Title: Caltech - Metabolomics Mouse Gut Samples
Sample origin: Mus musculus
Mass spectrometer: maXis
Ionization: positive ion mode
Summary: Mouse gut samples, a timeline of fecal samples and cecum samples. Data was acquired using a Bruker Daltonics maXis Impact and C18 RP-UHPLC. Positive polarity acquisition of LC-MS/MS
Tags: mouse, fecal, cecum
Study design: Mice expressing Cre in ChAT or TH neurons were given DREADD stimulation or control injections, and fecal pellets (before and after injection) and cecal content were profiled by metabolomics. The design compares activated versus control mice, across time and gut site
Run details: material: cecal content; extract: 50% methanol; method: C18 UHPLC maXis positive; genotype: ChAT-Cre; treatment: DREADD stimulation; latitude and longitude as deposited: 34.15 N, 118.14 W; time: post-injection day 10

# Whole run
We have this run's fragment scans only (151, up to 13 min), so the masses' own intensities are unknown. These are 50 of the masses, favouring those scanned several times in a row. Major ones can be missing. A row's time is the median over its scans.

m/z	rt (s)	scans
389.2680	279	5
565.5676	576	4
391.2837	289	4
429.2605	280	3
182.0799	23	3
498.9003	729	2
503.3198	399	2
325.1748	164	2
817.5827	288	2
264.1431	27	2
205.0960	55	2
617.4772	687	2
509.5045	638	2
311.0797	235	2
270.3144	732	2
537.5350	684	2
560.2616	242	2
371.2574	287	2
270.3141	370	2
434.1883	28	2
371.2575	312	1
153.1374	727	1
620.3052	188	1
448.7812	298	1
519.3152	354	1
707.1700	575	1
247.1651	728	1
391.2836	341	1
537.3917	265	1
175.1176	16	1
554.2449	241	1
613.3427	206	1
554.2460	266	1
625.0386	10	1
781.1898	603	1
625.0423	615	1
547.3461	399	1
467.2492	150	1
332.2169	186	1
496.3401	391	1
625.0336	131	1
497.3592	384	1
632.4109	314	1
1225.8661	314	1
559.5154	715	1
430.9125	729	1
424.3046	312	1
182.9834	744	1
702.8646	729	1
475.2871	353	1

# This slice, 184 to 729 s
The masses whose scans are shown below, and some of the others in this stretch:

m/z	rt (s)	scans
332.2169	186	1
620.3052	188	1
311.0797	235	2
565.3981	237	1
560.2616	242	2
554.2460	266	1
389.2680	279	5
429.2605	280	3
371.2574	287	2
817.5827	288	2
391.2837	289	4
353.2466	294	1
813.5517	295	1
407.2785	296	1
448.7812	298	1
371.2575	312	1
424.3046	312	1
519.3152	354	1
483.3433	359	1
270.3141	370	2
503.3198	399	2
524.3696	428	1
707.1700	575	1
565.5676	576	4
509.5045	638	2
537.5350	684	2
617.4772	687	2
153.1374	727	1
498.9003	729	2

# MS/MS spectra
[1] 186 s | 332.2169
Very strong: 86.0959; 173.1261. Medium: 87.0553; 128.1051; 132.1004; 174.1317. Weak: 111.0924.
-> Ion C15H30N3O5+, likely [M+H]+ of C15H29N3O5; structure open. Estimated probability 0.97.
Peaks: 86.0959 C5H12N+; 87.0553 C3H7N2O+; 128.1051 C7H14NO+; 132.1004 C6H14NO2+; 173.1261 C8H17N2O2+ (C7H13NO3 lost)
Ranked candidates for C15H29N3O5 [M+H]+: Ser-Ile-Ile, CCC(C)C(NC(=O)C(NC(=O)C(N)CO)C(C)CC)C(=O)O (0.16); Ser-Ile-Leu, CCC(C)C(NC(=O)C(N)CO)C(=O)NC(CC(C)C)C(=O)O (0.10); Ser-Leu-Leu, CC(C)CC(NC(=O)C(CC(C)C)NC(=O)C(N)CO)C(=O)O (0.04); Ser-Leu-Ile, CCC(C)C(NC(=O)C(CC(C)C)NC(=O)C(N)CO)C(=O)O (0.04); not listed (0.66)

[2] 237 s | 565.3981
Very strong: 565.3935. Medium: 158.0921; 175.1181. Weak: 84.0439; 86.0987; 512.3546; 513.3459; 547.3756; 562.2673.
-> Ion formula probably C30H53N4O6+. Estimated probability 0.56.
Peaks: 84.0439 C4H6NO+; 158.0921 C6H12N3O2+; 175.1181 C6H15N4O2+; 512.3546 C26H48N4O6+•; 565.3935 C30H53N4O6+ (precursor)

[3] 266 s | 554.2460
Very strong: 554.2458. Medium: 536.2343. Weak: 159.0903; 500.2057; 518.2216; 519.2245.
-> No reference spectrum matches. Tentative formulas, best first: C31H30F2N7O+, score 0.50; C28H31F3N7O2+, score 0.50. Neutral losses: H2O to 536.2343, 2 H2O to 518.2216. Low-mass fragments fit 159.0903 C10H11N2+. Commonly read as 159.0903 (tryptophan immonium), though other structures fit.

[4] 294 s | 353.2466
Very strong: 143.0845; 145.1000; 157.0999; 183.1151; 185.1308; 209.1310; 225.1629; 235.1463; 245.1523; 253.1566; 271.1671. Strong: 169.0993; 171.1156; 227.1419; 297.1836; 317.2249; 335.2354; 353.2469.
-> The ion is C24H33O2+. Possibly formed in the source. Estimated probability 1.00.
Peaks: 143.0845 C11H11+; 145.1000 C11H13+; 157.0999 C12H13+ (C12H20O2 lost); 169.0993 C13H13+ (C11H20O2 lost); 171.1156 C13H15+ (C11H18O2 lost); 183.1151 C14H15+ (C10H18O2 lost); 185.1308 C14H17+ (C10H16O2 lost); 209.1310 C16H17+ (C8H16O2 lost); 225.1629 C17H21+ (C7H12O2 lost); 227.1419 C16H19O+ (C8H14O lost); 235.1463 C18H19+ (C6H14O2 lost); 245.1523 C16H21O2+ (C8H12 lost); 253.1566 C18H21O+ (C6H12O lost); 271.1671 C18H23O2+ (C6H10 lost); 297.1836 C20H25O2+ (C4H8 lost); 317.2249 C24H29+ (2 H2O lost); 335.2354 C24H31O+ (H2O lost); 353.2469 C24H33O2+ (precursor)

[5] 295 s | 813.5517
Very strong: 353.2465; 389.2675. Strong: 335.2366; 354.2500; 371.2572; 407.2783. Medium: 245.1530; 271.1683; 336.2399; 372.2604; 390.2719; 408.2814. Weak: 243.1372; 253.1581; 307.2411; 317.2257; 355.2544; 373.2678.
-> The ion is C48H77O10+. Estimated probability 1.00.
Peaks: 245.1530 C16H21O2+; 271.1683 C18H23O2+; 335.2366 C24H31O+; 353.2465 C24H33O2+; 371.2572 C24H35O3+; 389.2675 C24H37O4+; 407.2783 C24H39O5+

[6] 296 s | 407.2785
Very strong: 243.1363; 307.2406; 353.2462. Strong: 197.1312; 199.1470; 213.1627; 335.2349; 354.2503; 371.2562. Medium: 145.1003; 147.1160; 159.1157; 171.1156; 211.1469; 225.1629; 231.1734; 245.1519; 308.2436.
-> [M+H]+ of 3-alpha-7-beta-12-keto (C24H38O5); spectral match. O=C(O)CCC(C)C1CCC2C3C(O)CC4CC(O)CCC4(C)C3CC(=O)C12C.
Peaks: 145.1003 C11H13+; 147.1160 C11H15+; 159.1157 C12H15+; 171.1156 C13H15+; 197.1312 C15H17+; 199.1470 C15H19+; 211.1469 C16H19+; 213.1627 C16H21+ (C8H18O5 lost); 231.1734 C16H23O+ (C8H16O4 lost); 245.1519 C16H21O2+ (C8H18O3 lost); 307.2406 C23H31+; 335.2349 C24H31O+; 353.2462 C24H33O2+ (3 H2O lost); 371.2562 C24H35O3+ (2 H2O lost)

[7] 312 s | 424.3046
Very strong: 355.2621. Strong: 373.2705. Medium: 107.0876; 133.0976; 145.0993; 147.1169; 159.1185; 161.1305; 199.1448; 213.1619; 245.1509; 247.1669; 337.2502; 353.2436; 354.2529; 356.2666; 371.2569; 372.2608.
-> Ion formula probably C24H42NO5+.

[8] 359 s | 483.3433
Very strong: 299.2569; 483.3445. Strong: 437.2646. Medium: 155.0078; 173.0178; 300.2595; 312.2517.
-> The ion is C29H48NaO4+. Another ion of the same compound would help confirm this. Estimated probability 0.94.
Peaks: 299.2569 C18H35O3+ (C11H13NaO lost); 483.3445 C29H48NaO4+ (precursor)

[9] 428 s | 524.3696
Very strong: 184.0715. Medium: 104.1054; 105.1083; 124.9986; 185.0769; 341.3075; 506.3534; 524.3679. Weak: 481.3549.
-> [M+H]+ of LPC 18:0, C26H54NO7P (rule-based lipid annotation).
Peaks: 104.1054 C5H14NO+; 124.9986 C2H6O4P+; 184.0715 C5H15NO4P+; 506.3534 C26H53NO6P+ (H2O lost); 524.3679 C26H55NO7P+ (precursor)

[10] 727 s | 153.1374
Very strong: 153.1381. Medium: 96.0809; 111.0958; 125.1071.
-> The ion is C9H17N2+. Estimated probability 1.00.
Peaks: 96.0809 C6H10N+ (C3H7N lost); 125.1071 C7H13N2+ (C2H4 lost); 153.1381 C9H17N2+ (precursor)

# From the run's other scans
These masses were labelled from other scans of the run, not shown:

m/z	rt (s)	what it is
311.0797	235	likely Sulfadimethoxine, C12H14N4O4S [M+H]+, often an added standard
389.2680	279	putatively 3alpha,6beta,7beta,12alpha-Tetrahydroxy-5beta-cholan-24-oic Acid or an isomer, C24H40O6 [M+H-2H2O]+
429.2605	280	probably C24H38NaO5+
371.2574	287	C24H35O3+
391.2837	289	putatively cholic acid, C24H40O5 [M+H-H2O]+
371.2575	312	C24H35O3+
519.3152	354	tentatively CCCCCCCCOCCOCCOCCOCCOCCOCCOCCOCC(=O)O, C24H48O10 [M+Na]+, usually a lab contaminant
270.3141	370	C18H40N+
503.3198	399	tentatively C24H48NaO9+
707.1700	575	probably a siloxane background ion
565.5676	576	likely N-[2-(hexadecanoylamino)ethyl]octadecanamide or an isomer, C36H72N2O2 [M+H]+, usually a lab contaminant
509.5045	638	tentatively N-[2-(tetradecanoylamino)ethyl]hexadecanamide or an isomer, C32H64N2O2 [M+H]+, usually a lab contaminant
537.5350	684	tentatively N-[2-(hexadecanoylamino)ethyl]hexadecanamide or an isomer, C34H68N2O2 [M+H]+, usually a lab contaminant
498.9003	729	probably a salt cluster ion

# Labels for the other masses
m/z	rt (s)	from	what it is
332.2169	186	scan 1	probably C15H29N3O5 [M+H]+
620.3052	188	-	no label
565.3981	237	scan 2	tentatively C30H53N4O6+
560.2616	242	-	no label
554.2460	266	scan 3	no label
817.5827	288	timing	probably [2M+H]+ of the molecule that gives 391.2837 (putatively cholic acid)
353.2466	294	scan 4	C24H33O2+
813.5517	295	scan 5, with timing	probably [2M+H]+ of the molecule that gives 407.2785 (putatively 3-alpha-7-beta-12-keto)
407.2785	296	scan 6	putatively 3-alpha-7-beta-12-keto, C24H38O5 [M+H]+
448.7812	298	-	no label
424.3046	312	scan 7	tentatively C24H42NO5+
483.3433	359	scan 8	probably C29H48NaO4+
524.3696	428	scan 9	LPC 18:0, C26H54NO7P [M+H]+
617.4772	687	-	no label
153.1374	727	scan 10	C9H17N2+

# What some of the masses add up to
- At 289 s, 2 masses probably come from one molecule, putatively cholic acid (C24H40O5): 391.2837 [M+H-H2O]+ and 817.5827 [2M+H]+.
- At 296 s, 2 masses probably come from one molecule, putatively 3-alpha-7-beta-12-keto (C24H38O5): 407.2785 [M+H]+ and 813.5517 [2M+H]+.